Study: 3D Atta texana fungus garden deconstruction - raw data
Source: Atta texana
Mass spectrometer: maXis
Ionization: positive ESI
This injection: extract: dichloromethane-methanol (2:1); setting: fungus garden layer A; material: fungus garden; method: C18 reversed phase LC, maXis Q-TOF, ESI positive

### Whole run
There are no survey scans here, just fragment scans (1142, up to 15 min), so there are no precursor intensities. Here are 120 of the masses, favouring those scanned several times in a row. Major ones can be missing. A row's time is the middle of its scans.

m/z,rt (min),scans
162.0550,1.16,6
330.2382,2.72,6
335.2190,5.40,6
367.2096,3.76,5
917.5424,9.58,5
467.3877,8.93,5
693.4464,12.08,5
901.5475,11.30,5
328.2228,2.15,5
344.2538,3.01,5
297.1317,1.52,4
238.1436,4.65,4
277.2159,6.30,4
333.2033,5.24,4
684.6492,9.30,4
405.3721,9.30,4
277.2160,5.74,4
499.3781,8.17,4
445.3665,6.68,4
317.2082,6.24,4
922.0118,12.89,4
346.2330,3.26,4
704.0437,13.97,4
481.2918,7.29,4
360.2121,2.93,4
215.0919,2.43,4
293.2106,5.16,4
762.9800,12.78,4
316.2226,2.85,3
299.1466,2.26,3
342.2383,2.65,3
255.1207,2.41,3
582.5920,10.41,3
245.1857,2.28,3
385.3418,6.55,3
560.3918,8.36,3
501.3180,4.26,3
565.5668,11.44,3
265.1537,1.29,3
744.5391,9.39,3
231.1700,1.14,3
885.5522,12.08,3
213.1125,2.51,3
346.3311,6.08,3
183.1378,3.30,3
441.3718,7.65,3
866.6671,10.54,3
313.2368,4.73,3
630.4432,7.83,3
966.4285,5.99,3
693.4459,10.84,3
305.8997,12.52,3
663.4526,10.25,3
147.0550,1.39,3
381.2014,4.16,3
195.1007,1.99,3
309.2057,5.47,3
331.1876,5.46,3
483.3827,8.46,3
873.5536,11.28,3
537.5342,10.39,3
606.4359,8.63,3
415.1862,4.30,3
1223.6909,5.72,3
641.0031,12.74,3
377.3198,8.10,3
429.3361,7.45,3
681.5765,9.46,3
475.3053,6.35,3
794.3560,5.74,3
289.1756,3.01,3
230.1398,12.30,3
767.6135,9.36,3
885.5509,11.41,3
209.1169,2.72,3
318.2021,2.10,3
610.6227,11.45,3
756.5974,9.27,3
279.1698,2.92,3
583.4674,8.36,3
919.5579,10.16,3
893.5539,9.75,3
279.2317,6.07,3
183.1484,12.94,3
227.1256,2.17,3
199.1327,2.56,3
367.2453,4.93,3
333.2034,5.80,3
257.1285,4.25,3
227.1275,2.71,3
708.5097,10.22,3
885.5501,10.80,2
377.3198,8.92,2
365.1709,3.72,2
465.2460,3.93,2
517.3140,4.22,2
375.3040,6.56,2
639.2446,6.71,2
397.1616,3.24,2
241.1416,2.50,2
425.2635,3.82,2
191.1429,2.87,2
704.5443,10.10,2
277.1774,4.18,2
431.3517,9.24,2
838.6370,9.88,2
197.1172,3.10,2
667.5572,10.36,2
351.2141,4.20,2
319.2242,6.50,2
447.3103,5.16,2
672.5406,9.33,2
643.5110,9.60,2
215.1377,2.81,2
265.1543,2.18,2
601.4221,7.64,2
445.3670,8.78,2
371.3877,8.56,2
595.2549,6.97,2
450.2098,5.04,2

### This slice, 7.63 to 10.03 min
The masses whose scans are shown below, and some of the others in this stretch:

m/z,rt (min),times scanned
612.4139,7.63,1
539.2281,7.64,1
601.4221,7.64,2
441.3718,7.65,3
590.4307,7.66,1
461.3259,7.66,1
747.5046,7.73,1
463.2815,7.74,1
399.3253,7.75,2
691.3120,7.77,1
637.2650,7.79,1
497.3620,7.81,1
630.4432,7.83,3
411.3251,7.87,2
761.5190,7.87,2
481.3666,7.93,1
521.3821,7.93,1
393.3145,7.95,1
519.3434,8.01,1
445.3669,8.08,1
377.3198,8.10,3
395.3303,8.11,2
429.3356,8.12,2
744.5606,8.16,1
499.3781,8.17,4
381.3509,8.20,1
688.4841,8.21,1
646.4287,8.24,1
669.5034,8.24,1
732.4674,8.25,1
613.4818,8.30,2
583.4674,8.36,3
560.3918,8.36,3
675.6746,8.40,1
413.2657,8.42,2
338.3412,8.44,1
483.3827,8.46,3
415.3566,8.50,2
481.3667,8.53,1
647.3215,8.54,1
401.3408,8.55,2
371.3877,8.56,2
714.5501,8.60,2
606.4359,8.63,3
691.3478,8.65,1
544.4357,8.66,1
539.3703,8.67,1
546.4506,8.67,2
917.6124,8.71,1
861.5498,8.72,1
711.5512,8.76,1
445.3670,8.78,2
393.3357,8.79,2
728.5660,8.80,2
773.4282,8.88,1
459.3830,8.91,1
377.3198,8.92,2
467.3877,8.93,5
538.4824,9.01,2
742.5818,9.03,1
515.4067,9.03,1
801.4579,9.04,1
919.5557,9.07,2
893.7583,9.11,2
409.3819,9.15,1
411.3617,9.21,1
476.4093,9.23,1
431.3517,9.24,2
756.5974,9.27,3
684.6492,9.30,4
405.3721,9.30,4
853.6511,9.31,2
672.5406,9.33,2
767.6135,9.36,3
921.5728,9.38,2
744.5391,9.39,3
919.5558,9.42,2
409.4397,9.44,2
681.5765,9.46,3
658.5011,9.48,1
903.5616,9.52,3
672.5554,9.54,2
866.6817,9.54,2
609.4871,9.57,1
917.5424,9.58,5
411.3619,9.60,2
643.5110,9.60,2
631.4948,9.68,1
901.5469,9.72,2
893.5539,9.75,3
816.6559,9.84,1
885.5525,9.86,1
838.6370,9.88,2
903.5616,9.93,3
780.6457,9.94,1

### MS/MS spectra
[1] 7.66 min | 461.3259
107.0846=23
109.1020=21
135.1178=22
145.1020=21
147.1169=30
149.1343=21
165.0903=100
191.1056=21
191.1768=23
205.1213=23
The ion is C28H45O5+. Confidence 0.98.
Assigned peaks: 107.0846 C8H11+; 109.1020 C8H13+; 147.1169 C11H15+; 165.0903 C10H13O2+; 191.1056 C12H15O2+; 205.1213 C13H17O2+

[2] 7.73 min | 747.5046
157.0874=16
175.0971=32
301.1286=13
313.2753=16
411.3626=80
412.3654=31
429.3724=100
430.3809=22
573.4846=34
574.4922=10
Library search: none. No formula scored well.

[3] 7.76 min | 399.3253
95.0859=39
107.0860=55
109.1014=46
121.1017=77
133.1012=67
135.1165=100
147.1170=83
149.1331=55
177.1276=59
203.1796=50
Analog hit: Obeticholic acid | CCC1C(O)C2C3CCC(C(C)CCC(=O)O)C3(C)CCC2C2(C)CCC(O)CC12 | [M+H-2H2O]+ | delta +14.0157 | +CH2. That gives C27H43O2+. Probably one more CH2 (methylated form or homolog); the site is not known. The scaffold is a hypothesis.
Assigned peaks: 95.0859 C7H11+; 107.0860 C8H11+; 109.1014 C8H13+; 121.1017 C9H13+; 135.1165 C10H15+; 147.1170 C11H15+; 149.1331 C11H17+; 177.1276 C12H17O+; 203.1796 C15H23+

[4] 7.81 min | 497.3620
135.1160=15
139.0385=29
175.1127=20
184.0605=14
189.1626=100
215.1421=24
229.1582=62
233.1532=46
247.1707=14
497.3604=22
The ion is C32H49O4+. Confidence 1.00.
Assigned peaks: 135.1160 C10H15+; 139.0385 C7H7O3+; 189.1626 C14H21+; 215.1421 C15H19O+; 229.1582 C16H21O+; 233.1532 C15H21O2+; 497.3604 C32H49O4+ precursor

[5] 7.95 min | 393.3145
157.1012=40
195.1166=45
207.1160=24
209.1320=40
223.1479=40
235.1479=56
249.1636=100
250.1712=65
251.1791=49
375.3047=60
Ion formula probably C28H41O+. Confidence 0.86.
Assigned peaks: 157.1012 C12H13+; 195.1166 C15H15+; 207.1160 C16H15+; 209.1320 C16H17+; 223.1479 C17H19+; 235.1479 C18H19+; 249.1636 C19H21+; 250.1712 C19H22+•; 251.1791 C19H23+; 375.3047 C28H39+ loss of H2O

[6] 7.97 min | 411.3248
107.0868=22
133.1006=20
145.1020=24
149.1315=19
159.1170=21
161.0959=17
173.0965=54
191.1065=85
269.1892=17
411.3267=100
The ion is C28H43O2+. Confidence 0.91.
Assigned peaks: 149.1315 C11H17+; 159.1170 C12H15+; 161.0959 C11H13O+; 173.0965 C12H13O+; 191.1065 C12H15O2+; 269.1892 C19H25O+; 411.3267 C28H43O2+ precursor

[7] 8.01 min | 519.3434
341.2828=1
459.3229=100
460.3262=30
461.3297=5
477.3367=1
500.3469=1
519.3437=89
The ion is C32H48NaO4+. This ion alone may not settle the call. Confidence 0.97.
Assigned peaks: 459.3229 C30H44NaO2+ loss of C2H4O2; 519.3437 C32H48NaO4+ precursor

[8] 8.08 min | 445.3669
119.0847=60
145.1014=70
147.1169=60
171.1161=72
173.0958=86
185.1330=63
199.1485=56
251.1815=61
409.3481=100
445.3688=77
The ion is C29H49O3+. Confidence 0.99.
Assigned peaks: 119.0847 C9H11+; 147.1169 C11H15+; 171.1161 C13H15+; 173.0958 C12H13O+; 185.1330 C14H17+; 199.1485 C15H19+; 409.3481 C29H45O+ loss of 2 H2O; 445.3688 C29H49O3+ precursor

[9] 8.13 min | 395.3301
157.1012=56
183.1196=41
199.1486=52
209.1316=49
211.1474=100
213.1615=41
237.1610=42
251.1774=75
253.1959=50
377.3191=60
The ion is C28H43O+. Confidence 1.00. Likely class: Steroids and steroid derivatives.
Ranked candidates: Cerevisterol, CC(C)C(C)C=CC(C)C1CCC2C3=CC(O)C4(O)CC(O)CCC4(C)C3CCC21C as [M+H-2H2O]+ 17%; ergosta-5,7,22,24(28)-tetraen-3beta-ol, C=C(C=CC(C)C1CCC2C3=CC=C4CC(O)CCC4(C)C3CCC21C)C(C)C as [M+H]+ 14%; 2beta,3beta,12alpha-trihydroxyergosta-7,22-diene, CC(C)C(C)C=CC(C)C1CCC2C3=CCC4CC(O)C(O)CC4(C)C3CC(O)C21C as [M+H-2H2O]+ 6%; other 63%
Assigned peaks: 157.1012 C12H13+; 199.1486 C15H19+; 209.1316 C16H17+; 211.1474 C16H19+; 253.1959 C19H25+; 377.3191 C28H41+ loss of H2O

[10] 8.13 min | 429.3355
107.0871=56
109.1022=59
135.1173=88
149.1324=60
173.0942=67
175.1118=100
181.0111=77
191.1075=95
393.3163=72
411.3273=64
The ion is C28H45O3+. Confidence 1.00.
Assigned peaks: 135.1173 C10H15+; 149.1324 C11H17+; 175.1118 C12H15O+; 191.1075 C12H15O2+; 393.3163 C28H41O+ loss of 2 H2O; 411.3273 C28H43O2+ loss of H2O

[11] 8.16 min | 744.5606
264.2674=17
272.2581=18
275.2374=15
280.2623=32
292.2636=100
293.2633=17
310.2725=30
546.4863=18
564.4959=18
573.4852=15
[M+H]+ of HexCer 35:2;O4, C41H77NO10. Confidence 0.93.
Assigned peaks: 264.2674 C18H34N+; 272.2581 C16H34NO2+; 275.2374 C19H31O+; 280.2623 C18H34NO+; 292.2636 C19H34NO+; 310.2725 C19H36NO2+; 546.4863 C35H64NO3+; 564.4959 C35H66NO4+

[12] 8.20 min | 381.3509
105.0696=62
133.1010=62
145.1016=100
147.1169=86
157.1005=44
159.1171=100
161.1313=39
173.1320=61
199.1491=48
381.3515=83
The ion is C28H45+. Confidence 0.97.
Assigned peaks: 105.0696 C8H9+; 147.1169 C11H15+; 157.1005 C12H13+; 159.1171 C12H15+; 173.1320 C13H17+; 381.3515 C28H45+ precursor

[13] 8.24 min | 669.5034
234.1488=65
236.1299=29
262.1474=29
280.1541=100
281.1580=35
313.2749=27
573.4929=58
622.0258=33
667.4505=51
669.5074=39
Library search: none. No formula scored well.

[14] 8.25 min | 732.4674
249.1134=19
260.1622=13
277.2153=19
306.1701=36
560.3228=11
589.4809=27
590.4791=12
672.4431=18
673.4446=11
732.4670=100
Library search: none. No formula scored well.

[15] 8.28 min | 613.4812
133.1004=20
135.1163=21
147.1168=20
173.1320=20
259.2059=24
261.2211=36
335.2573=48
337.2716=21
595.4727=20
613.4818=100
C39H65O5+; most likely C39H64O5 as [M+H]+. No structure assigned. Confidence 0.96. Likely class: Glycerolipids.
Assigned peaks: 135.1163 C10H15+; 147.1168 C11H15+; 173.1320 C13H17+; 259.2059 C18H27O+; 261.2211 C18H29O+; 335.2573 C21H35O3+; 337.2716 C21H37O3+; 595.4727 C39H63O4+ loss of H2O; 613.4818 C39H65O5+ precursor

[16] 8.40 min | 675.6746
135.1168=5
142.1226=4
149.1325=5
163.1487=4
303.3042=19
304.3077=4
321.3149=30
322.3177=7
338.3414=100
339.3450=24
The ion is C44H87N2O2+. Confidence 1.00.
Assigned peaks: 135.1168 C10H15+; 149.1325 C11H17+; 303.3042 C22H39+; 321.3149 C22H41O+; 338.3414 C22H44NO+

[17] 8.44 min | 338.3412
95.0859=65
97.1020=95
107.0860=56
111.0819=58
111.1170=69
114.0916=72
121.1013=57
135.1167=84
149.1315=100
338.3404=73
Tentatively the lipid FA 22:1 amide (C22H43NO, [M+H]+). Confidence 0.50.
Assigned peaks: 95.0859 C7H11+; 97.1020 C7H13+; 107.0860 C8H11+; 111.1170 C8H15+; 114.0916 C6H12NO+; 121.1013 C9H13+; 135.1167 C10H15+; 149.1315 C11H17+; 338.3404 C22H44NO+ precursor

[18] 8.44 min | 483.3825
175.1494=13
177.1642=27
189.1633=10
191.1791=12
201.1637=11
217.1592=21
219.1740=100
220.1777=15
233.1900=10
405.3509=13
C32H51O3+; most likely C32H50O3 as [M+H]+. No structure assigned. Confidence 0.98. Likely class: Prenol lipids.
Assigned peaks: 177.1642 C13H21+; 189.1633 C14H21+; 191.1791 C14H23+; 201.1637 C15H21+; 217.1592 C15H21O+; 219.1740 C15H23O+; 233.1900 C16H25O+; 405.3509 C30H45+ loss of C2H6O3

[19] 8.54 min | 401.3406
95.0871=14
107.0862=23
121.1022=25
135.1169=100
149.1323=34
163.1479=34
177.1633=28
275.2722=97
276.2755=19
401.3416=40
The ion is C27H45O2+. Confidence 0.99.
Assigned peaks: 107.0862 C8H11+; 135.1169 C10H15+; 149.1323 C11H17+; 163.1479 C12H19+; 177.1633 C13H21+; 275.2722 C20H35+; 401.3416 C27H45O2+ precursor

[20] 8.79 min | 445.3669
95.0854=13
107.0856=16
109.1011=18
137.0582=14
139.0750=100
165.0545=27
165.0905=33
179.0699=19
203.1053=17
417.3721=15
The ion is C29H49O3+. Confidence 0.98.
Ranked candidates for C29H48O3 [M+H]+: Cc1c(C)c2c(c(C=O)c1O)CCC(C)(CCCC(C)CCCC(C)CCCC(C)C)O2 8%; CC(=CCC1=C(C)C(=O)C2(C)OC2(C)C1=O)CCCC(C)CCCC(C)CCCC(C)C 4%; other 88%
Assigned peaks: 95.0854 C7H11+; 107.0856 C8H11+; 109.1011 C8H13+; 139.0750 C8H11O2+; 165.0545 C9H9O3+; 165.0905 C10H13O2+; 179.0699 C10H11O3+; 417.3721 C28H49O2+ loss of CO

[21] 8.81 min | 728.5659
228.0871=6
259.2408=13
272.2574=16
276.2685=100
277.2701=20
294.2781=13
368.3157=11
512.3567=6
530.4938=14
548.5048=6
[M+H]+ of HexCer 35:2;O3, C41H77NO9. Confidence 0.94.
Assigned peaks: 228.0871 C10H14NO5+; 259.2408 C19H31+; 272.2574 C16H34NO2+; 276.2685 C19H34N+; 294.2781 C19H36NO+; 368.3157 C22H42NO3+; 512.3567 C28H50NO7+; 530.4938 C35H64NO2+; 548.5048 C35H66NO3+

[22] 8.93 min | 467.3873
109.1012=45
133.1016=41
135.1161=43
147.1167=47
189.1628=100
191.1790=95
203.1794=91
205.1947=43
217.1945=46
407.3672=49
The ion is C32H51O2+. Confidence 1.00.
Assigned peaks: 109.1012 C8H13+; 135.1161 C10H15+; 147.1167 C11H15+; 189.1628 C14H21+; 191.1790 C14H23+; 203.1794 C15H23+; 205.1947 C15H25+; 217.1945 C16H25+; 407.3672 C30H47+ loss of C2H4O2

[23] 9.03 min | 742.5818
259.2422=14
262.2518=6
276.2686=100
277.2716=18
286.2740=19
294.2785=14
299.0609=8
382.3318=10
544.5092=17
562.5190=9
[M+H]+ of HexCer 36:2;O3, C42H79NO9. Confidence 0.96.
Assigned peaks: 259.2422 C19H31+; 262.2518 C18H32N+; 276.2686 C19H34N+; 286.2740 C17H36NO2+; 294.2785 C19H36NO+; 382.3318 C23H44NO3+; 544.5092 C36H66NO2+; 562.5190 C36H68NO3+

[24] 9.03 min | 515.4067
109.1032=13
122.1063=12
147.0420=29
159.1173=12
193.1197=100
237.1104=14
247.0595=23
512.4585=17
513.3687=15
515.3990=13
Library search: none. No formula scored well. By mass alone: 159.1173 C12H15+.

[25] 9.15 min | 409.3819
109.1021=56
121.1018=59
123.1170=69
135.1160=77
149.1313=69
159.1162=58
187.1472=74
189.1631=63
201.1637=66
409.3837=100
The ion is C30H49+. Confidence 0.94.
Assigned peaks: 109.1021 C8H13+; 121.1018 C9H13+; 123.1170 C9H15+; 135.1160 C10H15+; 159.1162 C12H15+; 187.1472 C14H19+; 189.1631 C14H21+; 201.1637 C15H21+; 409.3837 C30H49+ precursor

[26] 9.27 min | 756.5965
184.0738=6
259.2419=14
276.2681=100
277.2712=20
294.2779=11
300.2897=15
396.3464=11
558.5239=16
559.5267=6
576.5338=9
C43H82NO9+; most likely C43H81NO9 as [M+H]+. No structure assigned. Confidence 1.00. Likely class: Sphingolipids.
Assigned peaks: 259.2419 C19H31+; 276.2681 C19H34N+; 294.2779 C19H36NO+; 300.2897 C18H38NO2+; 396.3464 C24H46NO3+; 558.5239 C37H68NO2+; 576.5338 C37H70NO3+

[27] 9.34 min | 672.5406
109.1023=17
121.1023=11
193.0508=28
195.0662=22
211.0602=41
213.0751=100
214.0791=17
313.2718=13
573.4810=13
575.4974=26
Ion formula probably C38H74NO8+. This scan alone may not settle the call. Confidence 0.70.
Assigned peaks: 211.0602 C10H11O5+; 213.0751 C10H13O5+; 313.2718 C19H37O3+

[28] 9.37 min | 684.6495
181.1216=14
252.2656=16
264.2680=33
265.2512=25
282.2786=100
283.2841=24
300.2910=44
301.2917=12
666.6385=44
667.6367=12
Tentatively the lipid Cer 42:0;O4 (C42H85NO5, [M+H]+). Confidence 0.52.
Assigned peaks: 181.1216 C11H17O2+; 264.2680 C18H34N+; 265.2512 C18H33O+; 282.2786 C18H36NO+; 300.2910 C18H38NO2+; 666.6385 C42H84NO4+ loss of H2O

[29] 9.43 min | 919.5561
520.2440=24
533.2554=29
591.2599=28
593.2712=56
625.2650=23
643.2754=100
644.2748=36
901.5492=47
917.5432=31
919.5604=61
C55H75N4O8+; most likely C55H74N4O8 as [M+H]+. No structure assigned. Confidence 0.75.
Assigned peaks: 520.2440 C29H34N3O6+; 591.2599 C35H35N4O5+; 593.2712 C32H39N3O8+•; 625.2650 C35H37N4O7+; 643.2754 C35H39N4O8+; 644.2748 C41H40O7+•; 901.5492 C55H73N4O7+ loss of H2O; 919.5604 C55H75N4O8+ precursor

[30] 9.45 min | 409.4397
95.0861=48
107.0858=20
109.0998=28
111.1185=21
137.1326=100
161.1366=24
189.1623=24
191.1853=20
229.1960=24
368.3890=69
Ion formula probably C28H57O+.

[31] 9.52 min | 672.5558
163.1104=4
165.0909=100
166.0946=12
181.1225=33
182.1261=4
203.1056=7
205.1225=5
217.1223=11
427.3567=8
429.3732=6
Ion formula probably C42H74NO5+. This scan alone may not settle the call. Confidence 0.79.
Assigned peaks: 165.0909 C10H13O2+; 181.1225 C11H17O2+; 203.1056 C13H15O2+; 205.1225 C13H17O2+; 217.1223 C14H17O2+; 427.3567 C29H47O2+; 429.3732 C29H49O2+

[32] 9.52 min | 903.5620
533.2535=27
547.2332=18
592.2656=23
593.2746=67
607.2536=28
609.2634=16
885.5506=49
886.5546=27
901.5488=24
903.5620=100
C55H75N4O7+; most likely C55H74N4O7 as [M+H]+. No structure assigned. Confidence 0.80. Likely class: Tetrapyrroles and derivatives.
Assigned peaks: 547.2332 C33H31N4O4+; 592.2656 C35H36N4O5+•; 593.2746 C35H37N4O5+; 607.2536 C35H35N4O6+; 885.5506 C55H73N4O6+ loss of H2O; 903.5620 C55H75N4O7+ precursor

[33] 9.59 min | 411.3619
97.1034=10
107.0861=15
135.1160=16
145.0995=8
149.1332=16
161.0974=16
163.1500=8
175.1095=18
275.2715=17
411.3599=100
Ion formula probably C29H47O+.

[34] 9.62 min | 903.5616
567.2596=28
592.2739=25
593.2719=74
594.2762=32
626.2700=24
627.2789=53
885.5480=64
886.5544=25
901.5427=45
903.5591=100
C55H75N4O7+; most likely C55H74N4O7 as [M+H]+. No structure assigned.

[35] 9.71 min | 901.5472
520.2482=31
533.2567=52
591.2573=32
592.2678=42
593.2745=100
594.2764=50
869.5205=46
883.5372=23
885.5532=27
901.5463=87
Ion formula probably C55H73N4O7+. This scan alone may not settle the call. Confidence 0.82.
Assigned peaks: 520.2482 C34H34NO4+; 533.2567 C33H33N4O3+; 591.2573 C35H35N4O5+; 592.2678 C37H38NO6+; 593.2745 C35H37N4O5+; 594.2764 C41H38O4+•; 869.5205 C54H69N4O6+ loss of CH4O; 883.5372 C55H71N4O6+ loss of H2O; 901.5463 C55H73N4O7+ precursor

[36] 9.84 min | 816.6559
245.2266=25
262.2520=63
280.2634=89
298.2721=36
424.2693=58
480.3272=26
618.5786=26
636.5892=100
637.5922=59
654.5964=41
C46H90NO10+; most likely C46H89NO10 as [M+H]+. No structure assigned. Confidence 0.95.
Assigned peaks: 245.2266 C18H29+; 262.2520 C18H32N+; 280.2634 C18H34NO+; 424.2693 C23H38NO6+; 618.5786 C40H76NO3+; 636.5892 C40H78NO4+; 637.5922 C44H77O2+; 654.5964 C44H78O3+•

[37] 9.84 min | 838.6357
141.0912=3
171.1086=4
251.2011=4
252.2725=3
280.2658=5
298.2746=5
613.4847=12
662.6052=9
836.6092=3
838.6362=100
Elutes with scan 36, and the two masses fit one molecule, C46H89NO10, as [M+H]+ there and [M+Na]+ here. That would make the ion C46H89NNaO10+.

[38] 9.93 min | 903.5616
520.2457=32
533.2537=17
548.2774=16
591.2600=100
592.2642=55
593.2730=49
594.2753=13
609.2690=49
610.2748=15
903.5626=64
C55H75N4O7+; most likely C55H74N4O7 as [M+H]+. No structure assigned. Confidence 0.87. Likely class: Tetrapyrroles and derivatives.
Assigned peaks: 591.2600 C35H35N4O5+; 593.2730 C35H37N4O5+; 609.2690 C35H37N4O6+; 903.5626 C55H75N4O7+ precursor

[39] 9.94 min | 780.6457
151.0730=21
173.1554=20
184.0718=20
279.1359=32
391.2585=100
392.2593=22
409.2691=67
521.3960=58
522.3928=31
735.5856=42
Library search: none. No formula scored well. Losses from the precursor: C2H7N to 735.5856.

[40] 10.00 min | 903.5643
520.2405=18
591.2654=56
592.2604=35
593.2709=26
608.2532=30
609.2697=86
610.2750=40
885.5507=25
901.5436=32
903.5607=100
C55H75N4O7+; most likely C55H74N4O7 as [M+H]+. No structure assigned. Confidence 0.82.
Assigned peaks: 608.2532 C36H36N2O7+•; 609.2697 C35H37N4O6+; 885.5507 C55H73N4O6+ loss of H2O; 903.5607 C55H75N4O7+ precursor

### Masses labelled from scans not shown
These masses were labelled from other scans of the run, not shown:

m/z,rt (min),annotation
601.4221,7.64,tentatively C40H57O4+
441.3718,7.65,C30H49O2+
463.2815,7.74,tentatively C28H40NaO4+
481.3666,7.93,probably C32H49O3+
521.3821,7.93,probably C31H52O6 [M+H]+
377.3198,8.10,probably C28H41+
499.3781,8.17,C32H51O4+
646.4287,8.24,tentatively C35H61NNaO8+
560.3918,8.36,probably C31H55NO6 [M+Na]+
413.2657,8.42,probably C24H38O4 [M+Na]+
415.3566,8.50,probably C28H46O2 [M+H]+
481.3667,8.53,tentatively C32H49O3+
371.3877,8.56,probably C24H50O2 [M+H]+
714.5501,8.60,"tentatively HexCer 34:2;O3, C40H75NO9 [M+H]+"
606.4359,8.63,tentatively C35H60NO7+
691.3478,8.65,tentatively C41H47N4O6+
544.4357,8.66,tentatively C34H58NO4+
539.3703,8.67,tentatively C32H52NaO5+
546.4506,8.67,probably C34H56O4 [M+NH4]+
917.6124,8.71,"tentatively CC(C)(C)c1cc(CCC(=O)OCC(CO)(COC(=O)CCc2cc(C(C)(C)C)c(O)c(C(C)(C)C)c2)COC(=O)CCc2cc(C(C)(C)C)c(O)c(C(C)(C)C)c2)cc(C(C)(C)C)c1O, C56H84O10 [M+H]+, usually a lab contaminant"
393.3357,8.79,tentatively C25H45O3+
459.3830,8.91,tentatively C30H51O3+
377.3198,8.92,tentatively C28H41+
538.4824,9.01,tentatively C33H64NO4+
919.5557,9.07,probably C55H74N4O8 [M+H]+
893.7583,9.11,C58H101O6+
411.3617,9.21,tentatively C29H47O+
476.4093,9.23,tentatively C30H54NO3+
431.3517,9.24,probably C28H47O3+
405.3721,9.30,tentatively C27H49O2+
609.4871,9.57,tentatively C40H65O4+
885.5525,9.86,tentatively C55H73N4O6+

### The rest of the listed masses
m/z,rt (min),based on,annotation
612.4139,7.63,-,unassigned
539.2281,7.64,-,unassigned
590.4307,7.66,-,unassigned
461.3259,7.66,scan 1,C28H45O5+
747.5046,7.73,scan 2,unassigned
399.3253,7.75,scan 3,C27H43O2+
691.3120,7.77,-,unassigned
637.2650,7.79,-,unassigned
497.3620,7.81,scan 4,C32H49O4+
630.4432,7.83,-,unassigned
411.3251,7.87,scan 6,C28H43O2+
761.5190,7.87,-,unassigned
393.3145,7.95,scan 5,tentatively C28H41O+
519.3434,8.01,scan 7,probably C32H48NaO4+
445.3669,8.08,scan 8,C29H49O3+
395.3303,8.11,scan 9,C28H43O+
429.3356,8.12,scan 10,C28H45O3+
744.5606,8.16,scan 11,"HexCer 35:2;O4, C41H77NO10 [M+H]+"
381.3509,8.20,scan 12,C28H45+
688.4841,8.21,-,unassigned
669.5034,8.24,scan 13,unassigned
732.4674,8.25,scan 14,unassigned
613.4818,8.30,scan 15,probably C39H64O5 [M+H]+
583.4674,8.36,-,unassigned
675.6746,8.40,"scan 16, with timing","probably [2M+H]+ of the molecule that gives 338.3412 (tentatively FA 22:1 amide), usually a lab contaminant"
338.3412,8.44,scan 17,"tentatively FA 22:1 amide, C22H43NO [M+H]+, usually a lab contaminant"
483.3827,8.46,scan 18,probably C32H50O3 [M+H]+
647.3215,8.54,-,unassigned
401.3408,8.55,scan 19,C27H45O2+
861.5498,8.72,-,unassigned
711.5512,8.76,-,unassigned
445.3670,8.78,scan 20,C29H49O3+
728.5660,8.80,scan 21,"HexCer 35:2;O3, C41H77NO9 [M+H]+"
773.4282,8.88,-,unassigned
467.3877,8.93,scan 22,C32H51O2+
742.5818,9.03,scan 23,"HexCer 36:2;O3, C42H79NO9 [M+H]+"
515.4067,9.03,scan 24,unassigned
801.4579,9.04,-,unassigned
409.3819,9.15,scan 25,C30H49+
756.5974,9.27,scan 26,probably C43H81NO9 [M+H]+
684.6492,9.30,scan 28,"tentatively Cer 42:0;O4, C42H85NO5 [M+H]+"
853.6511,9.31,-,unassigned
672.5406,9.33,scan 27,tentatively C38H74NO8+
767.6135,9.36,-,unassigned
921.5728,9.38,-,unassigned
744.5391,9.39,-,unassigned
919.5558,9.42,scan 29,probably C55H74N4O8 [M+H]+
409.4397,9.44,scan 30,tentatively C28H57O+
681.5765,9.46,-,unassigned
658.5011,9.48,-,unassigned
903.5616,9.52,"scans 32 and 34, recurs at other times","probably C55H74N4O7 [M+H]+ (perhaps background, or a peak's tail)"
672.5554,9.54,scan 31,tentatively C42H74NO5+
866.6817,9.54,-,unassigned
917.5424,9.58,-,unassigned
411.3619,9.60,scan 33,tentatively C29H47O+
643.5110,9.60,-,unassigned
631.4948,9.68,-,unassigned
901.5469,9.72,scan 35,tentatively C55H73N4O7+
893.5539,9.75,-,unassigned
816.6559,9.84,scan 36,probably C46H89NO10 [M+H]+
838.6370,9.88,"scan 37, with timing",probably [M+Na]+ of the molecule that gives 816.6559 (C46H89NO10)
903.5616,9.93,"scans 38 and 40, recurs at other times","probably C55H74N4O7 [M+H]+ (perhaps background, or a peak's tail)"
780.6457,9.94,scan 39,unassigned

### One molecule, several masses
- At 8.44 min, 2 masses probably come from one molecule, tentatively FA 22:1 amide (C22H43NO), usually a lab contaminant: 338.3412 [M+H]+ and 675.6746 [2M+H]+.
- At 9.84 min, 2 masses probably come from one molecule, C46H89NO10: 816.6559 [M+H]+ and 838.6370 [M+Na]+.